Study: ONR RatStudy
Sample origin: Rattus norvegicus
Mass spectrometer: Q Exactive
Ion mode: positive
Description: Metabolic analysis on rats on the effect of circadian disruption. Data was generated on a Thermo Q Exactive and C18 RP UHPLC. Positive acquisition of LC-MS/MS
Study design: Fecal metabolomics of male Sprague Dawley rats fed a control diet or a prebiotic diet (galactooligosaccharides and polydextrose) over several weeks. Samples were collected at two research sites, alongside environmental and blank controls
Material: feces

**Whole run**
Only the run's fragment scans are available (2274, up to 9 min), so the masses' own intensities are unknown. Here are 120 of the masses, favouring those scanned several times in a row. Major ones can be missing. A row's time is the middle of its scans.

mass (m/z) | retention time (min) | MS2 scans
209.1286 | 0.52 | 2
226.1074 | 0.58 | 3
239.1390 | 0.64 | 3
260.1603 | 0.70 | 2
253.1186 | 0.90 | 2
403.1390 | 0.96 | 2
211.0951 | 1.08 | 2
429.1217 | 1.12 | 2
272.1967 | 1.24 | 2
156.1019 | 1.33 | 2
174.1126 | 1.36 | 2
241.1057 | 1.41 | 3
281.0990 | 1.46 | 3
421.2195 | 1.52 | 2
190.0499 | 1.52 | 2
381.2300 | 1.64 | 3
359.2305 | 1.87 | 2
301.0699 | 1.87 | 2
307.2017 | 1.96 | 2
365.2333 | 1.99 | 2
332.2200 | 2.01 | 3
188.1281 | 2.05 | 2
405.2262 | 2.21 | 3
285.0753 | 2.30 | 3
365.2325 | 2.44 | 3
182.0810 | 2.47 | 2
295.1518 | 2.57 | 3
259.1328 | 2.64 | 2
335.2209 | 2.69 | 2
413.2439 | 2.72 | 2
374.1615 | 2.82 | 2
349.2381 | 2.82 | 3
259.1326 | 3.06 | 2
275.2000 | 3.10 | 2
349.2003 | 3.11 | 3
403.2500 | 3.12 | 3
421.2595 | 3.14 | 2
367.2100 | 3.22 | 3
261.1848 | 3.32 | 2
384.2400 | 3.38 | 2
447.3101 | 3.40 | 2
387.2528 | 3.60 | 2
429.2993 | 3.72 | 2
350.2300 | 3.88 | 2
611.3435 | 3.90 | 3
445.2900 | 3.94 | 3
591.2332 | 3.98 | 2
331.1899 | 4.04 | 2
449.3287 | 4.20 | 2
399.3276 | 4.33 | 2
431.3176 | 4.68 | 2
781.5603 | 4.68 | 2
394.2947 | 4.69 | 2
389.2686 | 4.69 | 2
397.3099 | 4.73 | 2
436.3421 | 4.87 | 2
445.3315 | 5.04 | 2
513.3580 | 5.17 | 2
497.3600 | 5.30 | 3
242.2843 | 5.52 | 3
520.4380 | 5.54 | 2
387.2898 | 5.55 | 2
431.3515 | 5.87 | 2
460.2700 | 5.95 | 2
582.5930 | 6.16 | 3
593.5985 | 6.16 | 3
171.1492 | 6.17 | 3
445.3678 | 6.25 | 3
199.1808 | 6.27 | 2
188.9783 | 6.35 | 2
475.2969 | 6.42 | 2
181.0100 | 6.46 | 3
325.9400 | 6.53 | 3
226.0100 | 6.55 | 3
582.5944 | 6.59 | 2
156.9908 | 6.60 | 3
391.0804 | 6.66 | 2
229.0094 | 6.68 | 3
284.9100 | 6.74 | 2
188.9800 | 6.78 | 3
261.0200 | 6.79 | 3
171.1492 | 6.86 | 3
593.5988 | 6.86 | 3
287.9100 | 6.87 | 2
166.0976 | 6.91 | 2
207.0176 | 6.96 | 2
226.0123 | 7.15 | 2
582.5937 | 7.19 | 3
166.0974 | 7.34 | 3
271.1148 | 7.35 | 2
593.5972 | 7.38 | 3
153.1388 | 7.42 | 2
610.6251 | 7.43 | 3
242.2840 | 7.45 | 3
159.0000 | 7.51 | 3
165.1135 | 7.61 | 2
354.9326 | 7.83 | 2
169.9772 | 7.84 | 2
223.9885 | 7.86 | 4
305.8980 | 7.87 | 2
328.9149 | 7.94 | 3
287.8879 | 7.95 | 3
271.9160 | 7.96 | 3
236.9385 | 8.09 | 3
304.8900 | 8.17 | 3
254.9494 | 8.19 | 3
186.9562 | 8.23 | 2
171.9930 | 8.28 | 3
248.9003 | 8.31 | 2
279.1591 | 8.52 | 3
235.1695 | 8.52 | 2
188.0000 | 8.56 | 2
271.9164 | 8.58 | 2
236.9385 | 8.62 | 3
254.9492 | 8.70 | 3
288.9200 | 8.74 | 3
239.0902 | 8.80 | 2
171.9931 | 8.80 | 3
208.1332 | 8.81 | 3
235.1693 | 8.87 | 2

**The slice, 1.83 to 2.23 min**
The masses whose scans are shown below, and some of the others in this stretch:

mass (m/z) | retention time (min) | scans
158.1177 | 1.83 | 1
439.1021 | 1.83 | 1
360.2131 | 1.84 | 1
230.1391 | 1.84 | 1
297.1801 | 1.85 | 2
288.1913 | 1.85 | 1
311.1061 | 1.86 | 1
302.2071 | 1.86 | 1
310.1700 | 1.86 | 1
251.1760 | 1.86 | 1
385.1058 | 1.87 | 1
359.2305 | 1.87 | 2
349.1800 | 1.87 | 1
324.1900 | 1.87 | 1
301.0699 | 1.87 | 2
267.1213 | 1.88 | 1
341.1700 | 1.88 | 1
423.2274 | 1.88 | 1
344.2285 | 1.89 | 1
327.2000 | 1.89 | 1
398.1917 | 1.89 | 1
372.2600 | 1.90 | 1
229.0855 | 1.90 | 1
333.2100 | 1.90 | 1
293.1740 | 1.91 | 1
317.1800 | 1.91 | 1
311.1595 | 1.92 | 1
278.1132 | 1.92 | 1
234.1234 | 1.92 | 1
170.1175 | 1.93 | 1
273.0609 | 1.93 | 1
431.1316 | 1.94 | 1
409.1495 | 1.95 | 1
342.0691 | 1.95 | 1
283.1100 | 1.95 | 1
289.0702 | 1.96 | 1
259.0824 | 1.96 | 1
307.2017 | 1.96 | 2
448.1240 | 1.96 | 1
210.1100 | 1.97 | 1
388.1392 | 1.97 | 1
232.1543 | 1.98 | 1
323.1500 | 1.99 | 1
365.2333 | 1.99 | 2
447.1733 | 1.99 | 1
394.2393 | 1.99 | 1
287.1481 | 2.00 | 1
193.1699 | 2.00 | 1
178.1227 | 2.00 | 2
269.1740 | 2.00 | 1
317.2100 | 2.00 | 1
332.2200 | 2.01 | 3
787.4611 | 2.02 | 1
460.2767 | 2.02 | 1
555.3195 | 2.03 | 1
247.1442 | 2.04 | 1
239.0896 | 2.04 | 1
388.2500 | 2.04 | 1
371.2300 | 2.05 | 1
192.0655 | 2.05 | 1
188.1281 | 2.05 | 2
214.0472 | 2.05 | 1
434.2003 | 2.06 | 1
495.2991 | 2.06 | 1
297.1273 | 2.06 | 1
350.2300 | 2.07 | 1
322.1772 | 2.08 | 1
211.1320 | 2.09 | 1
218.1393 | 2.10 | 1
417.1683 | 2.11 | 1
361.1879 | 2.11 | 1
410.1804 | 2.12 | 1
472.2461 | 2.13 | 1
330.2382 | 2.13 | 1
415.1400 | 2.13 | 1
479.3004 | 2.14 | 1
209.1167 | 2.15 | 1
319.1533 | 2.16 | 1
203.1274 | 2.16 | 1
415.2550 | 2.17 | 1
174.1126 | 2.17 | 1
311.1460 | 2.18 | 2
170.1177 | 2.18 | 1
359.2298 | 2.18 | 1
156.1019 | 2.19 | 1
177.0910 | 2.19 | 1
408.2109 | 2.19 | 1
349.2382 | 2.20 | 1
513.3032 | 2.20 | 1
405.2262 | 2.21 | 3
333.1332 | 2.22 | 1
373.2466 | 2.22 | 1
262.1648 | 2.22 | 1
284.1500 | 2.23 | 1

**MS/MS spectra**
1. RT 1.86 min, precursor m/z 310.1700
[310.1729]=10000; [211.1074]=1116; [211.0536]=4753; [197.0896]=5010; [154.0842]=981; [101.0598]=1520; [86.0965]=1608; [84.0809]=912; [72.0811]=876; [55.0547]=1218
Low-mass fragments fit 86.0965 C5H12N+, 84.0809 C5H10N+, 72.0811 C4H10N+, 55.0547 C4H7+.

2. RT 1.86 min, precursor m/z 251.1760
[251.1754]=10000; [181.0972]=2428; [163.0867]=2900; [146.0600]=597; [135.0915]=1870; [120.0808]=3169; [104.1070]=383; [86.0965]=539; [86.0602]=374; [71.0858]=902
Likely formula C14H22N2O2 ([M+H]+, ion C14H23N2O2+). Estimated probability 0.83.
Fragment ions:
  251.1754 C14H23N2O2+ precursor
  181.0972 C9H13N2O2+ (loss of C5H10)
  163.0867 C9H11N2O+ (loss of C5H12O)
  135.0915 C8H11N2+
  120.0808 C8H10N+
  104.1070 C5H14NO+
  86.0965 C5H12N+
  86.0602 C4H8NO+
  71.0858 C5H11+

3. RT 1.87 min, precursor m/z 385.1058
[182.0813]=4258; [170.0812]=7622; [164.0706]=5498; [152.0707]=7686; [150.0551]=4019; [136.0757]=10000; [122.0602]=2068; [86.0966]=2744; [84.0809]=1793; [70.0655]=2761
Low-mass fragments fit 86.0966 C5H12N+, 84.0809 C5H10N+, 70.0655 C4H8N+. Ranked ion formulas (unconfirmed): C16H21N2O7S+ 0.36.

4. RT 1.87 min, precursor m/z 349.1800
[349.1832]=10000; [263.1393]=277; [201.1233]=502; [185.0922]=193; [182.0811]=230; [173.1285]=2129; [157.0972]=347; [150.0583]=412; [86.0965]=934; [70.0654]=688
Low-mass fragments fit 86.0965 C5H12N+, 70.0654 C4H8N+. Ranked ion formulas (unconfirmed): C15H29N2O5S+ 0.11.

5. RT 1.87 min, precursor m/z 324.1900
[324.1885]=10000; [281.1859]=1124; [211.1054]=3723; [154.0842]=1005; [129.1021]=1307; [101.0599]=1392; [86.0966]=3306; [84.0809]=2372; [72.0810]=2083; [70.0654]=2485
Likely formula C14H27N3O4 ([M+Na]+, ion C14H27N3NaO4+). Estimated probability 0.75.
Fragment ions:
  324.1885 C14H27N3NaO4+ precursor
  211.1054 C8H16N2NaO3+
  154.0842 C6H13NNaO2+
  129.1021 C6H13N2O+
  101.0599 C5H9O2+
  86.0966 C5H12N+
  84.0809 C5H10N+
  72.0810 C4H10N+
  70.0654 C4H8N+

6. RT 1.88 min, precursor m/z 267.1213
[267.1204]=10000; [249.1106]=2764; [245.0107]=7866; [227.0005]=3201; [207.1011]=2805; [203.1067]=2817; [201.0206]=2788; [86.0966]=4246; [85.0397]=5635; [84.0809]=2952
Precursor loses H2O to 249.1106, C2H4O2 to 207.1011, CH2O2 + H2O to 203.1067. Low-mass fragments fit 86.0966 C5H12N+, 85.0397 C3H5N2O+, 84.0809 C5H10N+.

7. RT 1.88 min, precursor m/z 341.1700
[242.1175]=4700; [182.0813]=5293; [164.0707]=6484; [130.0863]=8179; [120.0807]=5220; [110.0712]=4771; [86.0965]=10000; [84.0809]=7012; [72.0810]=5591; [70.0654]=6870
Ranked ion formulas (unconfirmed): C16H25N2O6+ 0.86. The first would be C16H24N2O6 as [M+H]+. If C16H25N2O6+: peaks explained: 242.1175 C15H16NO2+, 182.0813 C9H12NO3+, 164.0707 C9H10NO2+, 130.0863 C6H12NO2+, 120.0807 C8H10N+, 86.0965 C5H12N+, 84.0809 C5H10N+, 72.0810 C4H10N+, 70.0654 C4H8N+.

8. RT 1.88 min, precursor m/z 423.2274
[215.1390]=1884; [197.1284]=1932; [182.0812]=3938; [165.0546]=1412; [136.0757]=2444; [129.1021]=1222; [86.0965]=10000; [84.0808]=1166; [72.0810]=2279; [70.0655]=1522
Ranked ion formulas (unconfirmed): C25H31N2O4+ 0.82. The first would be C25H30N2O4 as [M+H]+. If C25H31N2O4+: assigned ions: 215.1390 C10H19N2O3+, 197.1284 C10H17N2O2+, 182.0812 C9H12NO3+, 165.0546 C9H9O3+, 136.0757 C8H10NO+, 129.1021 C6H13N2O+, 86.0965 C5H12N+, 84.0808 C5H10N+, 72.0810 C4H10N+, 70.0655 C4H8N+.

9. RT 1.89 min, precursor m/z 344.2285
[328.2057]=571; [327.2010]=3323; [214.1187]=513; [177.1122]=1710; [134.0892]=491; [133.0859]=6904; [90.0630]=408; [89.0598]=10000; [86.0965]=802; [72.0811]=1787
[M+NH4]+ of C14H30O8; best candidate, uncertain: heptaethylene glycol, OCCOCCOCCOCCOCCOCCOCCO. Estimated probability 0.68.
Chance of each structure for C14H30O8 [M+NH4]+:
  heptaethylene glycol, OCCOCCOCCOCCOCCOCCOCCO: 0.68
  other: 0.32
Fragment ions:
  327.2010 C14H31O8+ (loss of NH3)
  177.1122 C8H17O4+
  89.0598 C4H9O2+

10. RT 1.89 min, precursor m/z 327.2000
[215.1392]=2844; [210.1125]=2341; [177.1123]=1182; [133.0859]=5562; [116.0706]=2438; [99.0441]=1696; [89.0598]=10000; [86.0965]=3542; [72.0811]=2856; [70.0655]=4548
Elutes with scan 9, and the two masses fit one molecule, C14H30O8, as [M+NH4]+ there and [M+H]+ here. Without that clue: Low-mass fragments fit 116.0706 C5H10NO2+, 89.0598 C4H9O2+, 86.0965 C5H12N+, 72.0811 C4H10N+, 70.0655 C4H8N+.

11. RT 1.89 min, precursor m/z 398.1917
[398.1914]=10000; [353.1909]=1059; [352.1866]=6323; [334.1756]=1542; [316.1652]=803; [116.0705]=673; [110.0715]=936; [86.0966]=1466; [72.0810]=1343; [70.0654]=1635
Ion formula probably C18H28N3O7+. Estimated probability 0.72.
Fragment ions:
  398.1914 C18H28N3O7+ precursor
  352.1866 C17H26N3O5+ (loss of CH2O2)
  334.1756 C17H24N3O4+ (loss of CH2O2 + H2O)
  316.1652 C17H22N3O3+
  116.0705 C5H10NO2+
  110.0715 C5H8N3+
  86.0966 C5H12N+
  72.0810 C4H10N+
  70.0654 C4H8N+

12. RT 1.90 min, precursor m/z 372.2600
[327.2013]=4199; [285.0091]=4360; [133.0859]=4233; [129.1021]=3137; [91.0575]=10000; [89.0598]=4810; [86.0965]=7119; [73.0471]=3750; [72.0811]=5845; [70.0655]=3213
Ion formula probably C16H38NO8+. A better scan would help confirm this. Estimated probability 0.77.
Fragment ions:
  327.2013 C14H31O8+ (loss of C2H7N)
  89.0598 C4H9O2+

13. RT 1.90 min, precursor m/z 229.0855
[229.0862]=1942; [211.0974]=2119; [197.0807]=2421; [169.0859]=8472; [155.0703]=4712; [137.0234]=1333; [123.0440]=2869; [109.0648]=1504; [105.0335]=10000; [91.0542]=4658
Composition C14H13O3+; not identified further. Estimated probability 0.98.
Fragment ions:
  229.0862 C14H13O3+ precursor
  137.0234 C7H5O3+ (loss of C7H8)
  123.0440 C7H7O2+
  109.0648 C7H9O+
  105.0335 C7H5O+
  91.0542 C7H7+

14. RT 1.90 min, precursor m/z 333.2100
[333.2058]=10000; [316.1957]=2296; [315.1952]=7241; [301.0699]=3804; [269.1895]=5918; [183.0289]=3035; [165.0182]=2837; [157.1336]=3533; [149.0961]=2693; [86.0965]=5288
Low-mass fragments fit 86.0965 C5H12N+.

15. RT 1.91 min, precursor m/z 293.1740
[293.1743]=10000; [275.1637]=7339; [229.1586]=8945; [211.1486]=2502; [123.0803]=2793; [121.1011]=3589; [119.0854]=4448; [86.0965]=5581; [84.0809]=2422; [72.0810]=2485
Precursor loses H2O to 275.1637, CH2O2 + H2O to 229.1586. Low-mass fragments fit 119.0854 C9H11+, 86.0965 C5H12N+, 84.0809 C5H10N+, 72.0810 C4H10N+.

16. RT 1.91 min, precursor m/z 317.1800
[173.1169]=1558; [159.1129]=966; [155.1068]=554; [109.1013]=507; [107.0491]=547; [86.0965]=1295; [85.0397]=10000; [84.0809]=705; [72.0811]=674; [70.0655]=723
Low-mass fragments fit 109.1013 C8H13+, 86.0965 C5H12N+, 85.0397 C3H5N2O+, 84.0809 C5H10N+, 72.0811 C4H10N+, 70.0655 C4H8N+. Ranked ion formulas (unconfirmed): C13H25N4O5+ 0.42.

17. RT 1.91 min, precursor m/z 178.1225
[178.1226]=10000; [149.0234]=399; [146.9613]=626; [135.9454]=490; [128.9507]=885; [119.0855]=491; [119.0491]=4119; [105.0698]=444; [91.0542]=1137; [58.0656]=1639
[M]+ of C11H16NO; best candidate, uncertain: trimethyl(phenacyl)azanium, C[N+](C)(C)CC(=O)c1ccccc1. Estimated probability 0.60.
Chance of each structure for C11H16NO [M]+:
  trimethyl(phenacyl)azanium, C[N+](C)(C)CC(=O)c1ccccc1: 0.60
  other: 0.40
Fragment ions:
  178.1226 C11H16NO+ precursor
  119.0855 C9H11+ (loss of C2H5NO)
  119.0491 C8H7O+ (loss of C3H9N)
  105.0698 C8H9+ (loss of C3H7NO)
  91.0542 C7H7+ (loss of C4H9NO)
  58.0656 C3H8N+

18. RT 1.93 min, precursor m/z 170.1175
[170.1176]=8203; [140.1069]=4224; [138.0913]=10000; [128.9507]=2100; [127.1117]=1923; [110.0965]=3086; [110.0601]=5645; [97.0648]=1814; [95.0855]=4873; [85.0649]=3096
Likely formula C9H15NO2 ([M+H]+, ion C9H16NO2+). Estimated probability 0.82.
Fragment ions:
  170.1176 C9H16NO2+ precursor
  140.1069 C8H14NO+ (loss of CH2O)
  138.0913 C8H12NO+ (loss of CH4O)
  127.1117 C8H15O+ (loss of HNCO)
  110.0965 C7H12N+ (loss of C2H4O2)
  110.0601 C6H8NO+ (loss of C3H8O)
  97.0648 C6H9O+ (loss of C3H7NO)
  95.0855 C7H11+ (loss of C2H5NO2)
  85.0649 C5H9O+ (loss of C4H7NO)

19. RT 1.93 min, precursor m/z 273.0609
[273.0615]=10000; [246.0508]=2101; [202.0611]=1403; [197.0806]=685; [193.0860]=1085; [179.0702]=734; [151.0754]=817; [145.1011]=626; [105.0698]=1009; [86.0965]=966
Ion formula probably C12H9N4O4+. A better scan would help confirm this.

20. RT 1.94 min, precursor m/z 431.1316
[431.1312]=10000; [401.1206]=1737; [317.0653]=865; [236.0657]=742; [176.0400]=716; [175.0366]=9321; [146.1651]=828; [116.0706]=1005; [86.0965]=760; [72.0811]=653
Likely formula C20H24O9 ([M+Na]+, ion C20H24NaO9+). A better scan would help confirm this. Estimated probability 0.76.
Chance of each structure for C20H24O9 [M+Na]+:
  COc1cc(C(=O)C(CO)Oc2ccc(C(O)C(O)CO)cc2OC)ccc1O (in silico): 0.12
  other: 0.88
Fragment ions:
  431.1312 C20H24NaO9+ precursor
  401.1206 C19H22NaO8+ (loss of CH2O)
  175.0366 C8H8NaO3+

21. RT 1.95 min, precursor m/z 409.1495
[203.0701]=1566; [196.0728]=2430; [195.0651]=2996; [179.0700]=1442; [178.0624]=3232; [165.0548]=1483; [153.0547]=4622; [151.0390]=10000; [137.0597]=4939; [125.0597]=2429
Appears at about the same time as scan 20, and together they fit one molecule, C20H24O9, as [M+Na]+ there and [M+H]+ here. That would make the ion C20H25O9+.
Chance of each structure for C20H24O9 [M+H]+:
  COc1cc(C(=O)C(CO)Oc2ccc(C(O)C(O)CO)cc2OC)ccc1O (in silico): 0.14
  other: 0.86
Fragment ions:
  203.0701 C12H11O3+
  196.0728 C10H12O4+•
  195.0651 C10H11O4+
  179.0700 C10H11O3+
  178.0624 C10H10O3+•
  165.0548 C9H9O3+
  153.0547 C8H9O3+
  151.0390 C8H7O3+
  137.0597 C8H9O2+
  125.0597 C7H9O2+

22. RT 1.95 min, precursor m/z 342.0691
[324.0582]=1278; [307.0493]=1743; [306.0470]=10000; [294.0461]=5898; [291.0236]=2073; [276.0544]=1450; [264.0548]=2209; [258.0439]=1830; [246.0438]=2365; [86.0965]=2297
Precursor loses H2O to 324.0582, 2 H2O to 306.0470. Low-mass fragments fit 86.0965 C5H12N+.

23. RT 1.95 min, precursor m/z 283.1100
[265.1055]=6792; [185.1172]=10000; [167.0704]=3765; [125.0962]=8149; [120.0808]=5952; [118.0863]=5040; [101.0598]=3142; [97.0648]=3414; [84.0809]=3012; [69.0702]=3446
Low-mass fragments fit 120.0808 C8H10N+, 118.0863 C5H12NO2+, 84.0809 C5H10N+, 69.0702 C5H9+.

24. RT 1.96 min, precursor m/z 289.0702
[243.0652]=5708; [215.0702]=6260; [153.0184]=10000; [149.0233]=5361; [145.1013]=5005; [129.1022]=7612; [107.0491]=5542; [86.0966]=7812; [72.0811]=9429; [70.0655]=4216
Precursor loses CH2O2 to 243.0652, C2H2O3 to 215.0702. Low-mass fragments fit 86.0966 C5H12N+, 72.0811 C4H10N+, 70.0655 C4H8N+.

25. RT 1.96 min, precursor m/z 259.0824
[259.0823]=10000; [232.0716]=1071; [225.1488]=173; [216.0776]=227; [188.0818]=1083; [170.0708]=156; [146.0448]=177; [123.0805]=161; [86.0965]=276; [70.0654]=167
Ion formula probably C12H11N4O3+. Estimated probability 0.69.
Chance of each structure for C12H10N4O3 [M+H]+:
  Cc1cc2[nH]c3nc(=O)[nH]c(=O)c-3nc2c(O)c1C (in silico): 0.08
  10-ethyl-5-oxidobenzo[g]pteridin-5-ium-2,4-dione, CCn1c2nc(=O)[nH]c(=O)c-2[n+]([O-])c2ccccc21: 0.05
  9-hydroxy-7,8-dimethyl-1H-benzo[g]pteridine-2,4-dione, Cc1cc2nc3c(=O)[nH]c(=O)nc-3[nH]c2c(O)c1C (in silico): 0.05
  other: 0.82
Fragment ions:
  259.0823 C12H11N4O3+ precursor
  232.0716 C11H10N3O3+ (loss of HCN)
  216.0776 C11H10N3O2+ (loss of HNCO)
  188.0818 C10H10N3O+ (loss of C2HNO2)
  170.0708 C10H8N3+ (loss of C2H3NO3)

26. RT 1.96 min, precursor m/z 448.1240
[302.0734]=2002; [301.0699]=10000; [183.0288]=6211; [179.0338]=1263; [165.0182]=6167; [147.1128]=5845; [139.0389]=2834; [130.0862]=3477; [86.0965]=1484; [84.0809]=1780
Likely formula C21H21NO10 ([M+H]+, ion C21H22NO10+). Estimated probability 0.76.
Fragment ions:
  301.0699 C16H13O6+
  183.0288 C8H7O5+
  179.0338 C9H7O4+
  165.0182 C8H5O4+
  139.0389 C7H7O3+
  130.0862 C6H12NO2+
  86.0965 C5H12N+
  84.0809 C5H10N+

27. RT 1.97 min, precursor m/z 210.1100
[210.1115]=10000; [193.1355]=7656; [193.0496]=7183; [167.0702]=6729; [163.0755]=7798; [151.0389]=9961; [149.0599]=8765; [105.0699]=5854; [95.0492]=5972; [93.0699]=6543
Composition C9H17NNaO3+; not identified further. Another ion of the same compound would help confirm this.

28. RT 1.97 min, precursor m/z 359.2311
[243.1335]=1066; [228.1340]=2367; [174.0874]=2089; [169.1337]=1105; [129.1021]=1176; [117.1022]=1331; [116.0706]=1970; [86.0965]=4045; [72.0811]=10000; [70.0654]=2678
Likely formula C16H30N4O5 ([M+H]+, ion C16H31N4O5+). Estimated probability 0.91.
Fragment ions:
  243.1335 C11H19N2O4+
  228.1340 C10H18N3O3+
  174.0874 C6H12N3O3+
  169.1337 C9H17N2O+
  129.1021 C6H13N2O+
  117.1022 C5H13N2O+
  116.0706 C5H10NO2+
  86.0965 C5H12N+
  72.0811 C4H10N+
  70.0654 C4H8N+

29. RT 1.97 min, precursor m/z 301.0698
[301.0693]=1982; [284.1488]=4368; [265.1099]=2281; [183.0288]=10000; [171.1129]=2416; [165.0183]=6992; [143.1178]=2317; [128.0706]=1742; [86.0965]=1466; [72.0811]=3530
Low-mass fragments fit 86.0965 C5H12N+, 72.0811 C4H10N+.

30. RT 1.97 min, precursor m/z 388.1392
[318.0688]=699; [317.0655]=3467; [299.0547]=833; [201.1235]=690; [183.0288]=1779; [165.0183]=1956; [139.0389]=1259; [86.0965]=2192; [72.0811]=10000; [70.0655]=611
Ranked ion formulas (unconfirmed): C20H22NO7+ 0.63. If C20H22NO7+: fragment formulas: 317.0655 C16H13O7+, 299.0547 C16H11O6+, 183.0288 C8H7O5+, 165.0183 C8H5O4+, 139.0389 C7H7O3+, 86.0965 C5H12N+, 72.0811 C4H10N+, 70.0655 C4H8N+.

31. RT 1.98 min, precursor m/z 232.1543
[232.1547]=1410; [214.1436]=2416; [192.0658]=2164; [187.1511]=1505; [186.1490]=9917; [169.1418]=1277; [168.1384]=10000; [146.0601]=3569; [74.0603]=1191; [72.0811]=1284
Composition C11H22NO4+; not identified further. A better scan would help confirm this. Estimated probability 0.97.
Fragment ions:
  232.1547 C11H22NO4+ precursor
  214.1436 C11H20NO3+ (loss of H2O)
  186.1490 C10H20NO2+ (loss of CH2O2)
  168.1384 C10H18NO+ (loss of CH2O2 + H2O)
  74.0603 C3H8NO+
  72.0811 C4H10N+

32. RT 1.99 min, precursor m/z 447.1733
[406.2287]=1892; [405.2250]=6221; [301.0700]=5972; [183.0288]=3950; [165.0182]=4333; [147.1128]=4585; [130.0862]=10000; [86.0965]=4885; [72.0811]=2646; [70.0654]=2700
Likely formula C22H26N2O8 ([M+H]+, ion C22H27N2O8+). Estimated probability 0.88.
Fragment ions:
  301.0700 C16H13O6+
  183.0288 C8H7O5+
  165.0182 C8H5O4+
  147.1128 C6H15N2O2+
  130.0862 C6H12NO2+
  86.0965 C5H12N+
  72.0811 C4H10N+
  70.0654 C4H8N+

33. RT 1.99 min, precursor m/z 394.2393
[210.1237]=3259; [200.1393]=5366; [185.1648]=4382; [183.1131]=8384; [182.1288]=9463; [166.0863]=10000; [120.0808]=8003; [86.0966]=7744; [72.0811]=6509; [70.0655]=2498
Low-mass fragments fit 120.0808 C8H10N+, 86.0966 C5H12N+, 72.0811 C4H10N+, 70.0655 C4H8N+.

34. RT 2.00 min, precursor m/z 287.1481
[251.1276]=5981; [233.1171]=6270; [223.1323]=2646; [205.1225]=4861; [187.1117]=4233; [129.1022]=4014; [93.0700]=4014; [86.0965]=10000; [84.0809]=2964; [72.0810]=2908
Precursor loses 2 H2O to 251.1276, 3 H2O to 233.1171, CH2O2 + H2O to 223.1323. Low-mass fragments fit 93.0700 C7H9+, 86.0965 C5H12N+, 84.0809 C5H10N+, 72.0810 C4H10N+.

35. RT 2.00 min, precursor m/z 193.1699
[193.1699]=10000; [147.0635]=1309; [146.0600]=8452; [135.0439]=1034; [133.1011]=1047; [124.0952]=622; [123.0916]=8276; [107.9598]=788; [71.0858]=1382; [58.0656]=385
Composition C12H21N2+; not identified further.

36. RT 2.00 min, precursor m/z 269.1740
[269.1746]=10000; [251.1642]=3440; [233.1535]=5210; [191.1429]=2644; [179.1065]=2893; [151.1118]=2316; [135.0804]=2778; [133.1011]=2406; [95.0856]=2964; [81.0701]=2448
Formula only (level 4): ion C15H25O4+; adduct uncertain.
Fragment ions:
  269.1746 C15H25O4+ precursor
  251.1642 C15H23O3+ (loss of H2O)
  233.1535 C15H21O2+ (loss of 2 H2O)
  191.1429 C13H19O+ (loss of C2H6O3)
  179.1065 C11H15O2+ (loss of C4H10O2)
  151.1118 C10H15O+
  135.0804 C9H11O+
  95.0856 C7H11+
  81.0701 C6H9+

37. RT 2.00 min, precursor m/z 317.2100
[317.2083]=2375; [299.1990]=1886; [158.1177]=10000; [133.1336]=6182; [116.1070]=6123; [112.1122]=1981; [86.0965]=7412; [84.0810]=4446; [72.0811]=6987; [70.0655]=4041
Likely formula C15H28N2O5 ([M+H]+, ion C15H29N2O5+). Estimated probability 0.72.
Fragment ions:
  317.2083 C15H29N2O5+ precursor
  158.1177 C8H16NO2+
  133.1336 C6H17N2O+
  116.1070 C6H14NO+
  112.1122 C7H14N+
  86.0965 C5H12N+
  84.0810 C5H10N+
  72.0811 C4H10N+
  70.0655 C4H8N+

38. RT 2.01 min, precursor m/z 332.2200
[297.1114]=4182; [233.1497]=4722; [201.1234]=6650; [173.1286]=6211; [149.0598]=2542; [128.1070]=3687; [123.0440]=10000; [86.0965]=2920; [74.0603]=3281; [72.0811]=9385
Likely formula C15H29N3O5 ([M+H]+, ion C15H30N3O5+). A better scan would help confirm this. Estimated probability 0.82.
Fragment ions:
  233.1497 C10H21N2O4+ (loss of C5H9NO)
  201.1234 C9H17N2O3+
  173.1286 C8H17N2O2+
  149.0598 C9H9O2+
  128.1070 C7H14NO+
  123.0440 C7H7O2+
  86.0965 C5H12N+
  74.0603 C3H8NO+
  72.0811 C4H10N+

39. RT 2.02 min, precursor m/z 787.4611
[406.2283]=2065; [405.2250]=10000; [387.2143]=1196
Ion formula probably C42H68NaO12+. Estimated probability 0.67.

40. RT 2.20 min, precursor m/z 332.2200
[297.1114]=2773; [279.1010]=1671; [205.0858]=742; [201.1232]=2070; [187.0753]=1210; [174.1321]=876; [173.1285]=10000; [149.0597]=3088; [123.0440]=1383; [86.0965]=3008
Tentatively Ser-Ile-Ile, CCC(C)C(NC(=O)C(NC(=O)C(N)CO)C(C)CC)C(=O)O or a related isomer (C15H29N3O5, [M+H]+). Estimated probability 0.51. Class: Carboxylic acids and derivatives.
Chance of each structure for C15H29N3O5 [M+H]+:
  Ser-Ile-Ile, CCC(C)C(NC(=O)C(NC(=O)C(N)CO)C(C)CC)C(=O)O: 0.09
  Ser-Leu-Leu, CC(C)CC(NC(=O)C(CC(C)C)NC(=O)C(N)CO)C(=O)O: 0.04
  Ser-Ile-Leu, CCC(C)C(NC(=O)C(N)CO)C(=O)NC(CC(C)C)C(=O)O: 0.03
  other: 0.84
Fragment ions:
  201.1232 C9H17N2O3+
  173.1285 C8H17N2O2+
  149.0597 C9H9O2+
  123.0440 C7H7O2+
  86.0965 C5H12N+

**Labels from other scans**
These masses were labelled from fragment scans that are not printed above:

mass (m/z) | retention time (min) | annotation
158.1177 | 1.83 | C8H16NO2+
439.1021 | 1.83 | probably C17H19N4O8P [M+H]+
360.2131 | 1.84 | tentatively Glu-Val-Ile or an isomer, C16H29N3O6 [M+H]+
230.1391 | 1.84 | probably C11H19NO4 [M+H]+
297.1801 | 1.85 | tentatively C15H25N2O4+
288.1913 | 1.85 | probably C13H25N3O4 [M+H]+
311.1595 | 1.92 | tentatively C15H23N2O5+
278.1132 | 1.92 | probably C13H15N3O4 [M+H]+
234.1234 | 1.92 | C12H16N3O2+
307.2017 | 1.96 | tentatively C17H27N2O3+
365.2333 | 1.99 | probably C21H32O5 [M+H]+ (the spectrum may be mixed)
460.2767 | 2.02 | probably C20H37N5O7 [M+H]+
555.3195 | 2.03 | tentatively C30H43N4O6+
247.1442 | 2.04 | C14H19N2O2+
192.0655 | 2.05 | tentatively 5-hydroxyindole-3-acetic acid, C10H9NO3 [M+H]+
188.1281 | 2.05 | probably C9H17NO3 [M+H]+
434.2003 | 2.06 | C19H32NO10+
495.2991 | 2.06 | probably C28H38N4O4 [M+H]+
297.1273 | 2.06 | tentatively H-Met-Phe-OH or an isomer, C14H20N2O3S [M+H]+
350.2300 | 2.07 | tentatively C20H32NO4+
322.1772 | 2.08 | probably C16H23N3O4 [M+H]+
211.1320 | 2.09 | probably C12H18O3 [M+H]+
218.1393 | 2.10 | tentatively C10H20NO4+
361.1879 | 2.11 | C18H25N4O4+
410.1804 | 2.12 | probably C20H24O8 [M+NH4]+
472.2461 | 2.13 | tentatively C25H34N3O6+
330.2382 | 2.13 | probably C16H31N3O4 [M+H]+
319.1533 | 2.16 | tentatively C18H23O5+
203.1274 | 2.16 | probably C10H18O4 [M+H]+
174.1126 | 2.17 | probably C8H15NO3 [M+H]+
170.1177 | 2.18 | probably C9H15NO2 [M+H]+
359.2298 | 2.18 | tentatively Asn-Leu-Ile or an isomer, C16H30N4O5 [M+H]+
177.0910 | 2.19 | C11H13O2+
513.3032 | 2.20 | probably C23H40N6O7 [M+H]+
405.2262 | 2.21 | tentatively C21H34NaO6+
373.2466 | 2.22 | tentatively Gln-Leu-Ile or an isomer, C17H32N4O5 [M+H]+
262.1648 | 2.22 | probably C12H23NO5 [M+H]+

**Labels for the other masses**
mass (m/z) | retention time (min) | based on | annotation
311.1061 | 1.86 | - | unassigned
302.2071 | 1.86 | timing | probably [M+H]+ of the molecule that gives 324.1900 (C14H27N3O4)
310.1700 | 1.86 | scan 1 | unassigned
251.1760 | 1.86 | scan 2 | probably C14H22N2O2 [M+H]+
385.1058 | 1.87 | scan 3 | unassigned
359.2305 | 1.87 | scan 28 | probably C16H30N4O5 [M+H]+
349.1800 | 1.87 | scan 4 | unassigned
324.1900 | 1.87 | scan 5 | probably C14H27N3O4 [M+Na]+
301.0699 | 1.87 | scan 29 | unassigned
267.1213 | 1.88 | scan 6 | unassigned
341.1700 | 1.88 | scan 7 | unassigned
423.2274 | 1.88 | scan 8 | unassigned
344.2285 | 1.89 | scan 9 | tentatively heptaethylene glycol, C14H30O8 [M+NH4]+, usually a lab contaminant
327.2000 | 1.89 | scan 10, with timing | probably [M+H]+ of the molecule that gives 344.2285 (tentatively heptaethylene glycol), usually a lab contaminant
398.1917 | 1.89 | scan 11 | tentatively C18H28N3O7+
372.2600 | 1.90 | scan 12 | tentatively C16H38NO8+
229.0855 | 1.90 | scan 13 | C14H13O3+
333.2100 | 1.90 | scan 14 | unassigned
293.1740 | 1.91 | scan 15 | unassigned
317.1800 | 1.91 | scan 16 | unassigned
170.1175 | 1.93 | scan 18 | probably C9H15NO2 [M+H]+
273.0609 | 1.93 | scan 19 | tentatively C12H9N4O4+
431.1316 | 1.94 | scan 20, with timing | probably [M+Na]+ of the molecule that gives 409.1495 (C20H24O9)
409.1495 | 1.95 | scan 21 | probably C20H24O9 [M+H]+
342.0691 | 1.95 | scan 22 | unassigned
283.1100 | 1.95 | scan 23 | unassigned
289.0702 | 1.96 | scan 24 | unassigned
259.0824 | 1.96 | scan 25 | tentatively C12H11N4O3+
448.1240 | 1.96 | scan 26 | probably C21H21NO10 [M+H]+
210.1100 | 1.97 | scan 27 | probably C9H17NNaO3+
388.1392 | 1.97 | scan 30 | unassigned
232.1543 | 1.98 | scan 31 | probably C11H22NO4+
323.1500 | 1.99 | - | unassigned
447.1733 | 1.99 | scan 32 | probably C22H26N2O8 [M+H]+
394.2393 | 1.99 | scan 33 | unassigned
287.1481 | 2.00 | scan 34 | unassigned
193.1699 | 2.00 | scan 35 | probably C12H21N2+
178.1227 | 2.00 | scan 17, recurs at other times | tentatively trimethyl(phenacyl)azanium, C11H16NO [M]+ (perhaps background, or a peak's tail)
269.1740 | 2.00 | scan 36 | C15H25O4+
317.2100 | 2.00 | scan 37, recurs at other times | probably C15H28N2O5 [M+H]+ (perhaps background, or a peak's tail)
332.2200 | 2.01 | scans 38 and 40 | tentatively Ser-Ile-Ile or an isomer, C15H29N3O5 [M+H]+
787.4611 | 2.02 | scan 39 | tentatively C42H68NaO12+
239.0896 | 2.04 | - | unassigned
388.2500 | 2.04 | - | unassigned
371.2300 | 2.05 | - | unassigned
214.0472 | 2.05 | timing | probably [M+Na]+ of the molecule that gives 192.0655 (tentatively 5-hydroxyindole-3-acetic acid)
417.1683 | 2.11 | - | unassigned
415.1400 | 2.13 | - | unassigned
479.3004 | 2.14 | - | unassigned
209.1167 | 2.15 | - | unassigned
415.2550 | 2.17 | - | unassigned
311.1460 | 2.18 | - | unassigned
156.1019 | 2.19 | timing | probably [M+H-H2O]+ of the molecule that gives 174.1126 (C8H15NO3)
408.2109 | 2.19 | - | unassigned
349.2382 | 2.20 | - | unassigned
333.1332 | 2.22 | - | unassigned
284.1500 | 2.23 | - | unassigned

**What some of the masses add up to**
- At 1.87 min, 2 masses probably come from one molecule, C14H27N3O4: 324.1900 [M+Na]+ and 302.2071 [M+H]+.
- At 1.89 min, 2 masses probably come from one molecule, tentatively heptaethylene glycol (C14H30O8), usually a lab contaminant: 344.2285 [M+NH4]+ and 327.2000 [M+H]+.
- At 1.95 min, 2 masses probably come from one molecule, C20H24O9: 409.1495 [M+H]+ and 431.1316 [M+Na]+.
- At 2.05 min, 2 masses probably come from one molecule, tentatively 5-hydroxyindole-3-acetic acid (C10H9NO3): 192.0655 [M+H]+ and 214.0472 [M+Na]+.
- At 2.17 min, 2 masses probably come from one molecule, C8H15NO3: 174.1126 [M+H]+ and 156.1019 [M+H-H2O]+.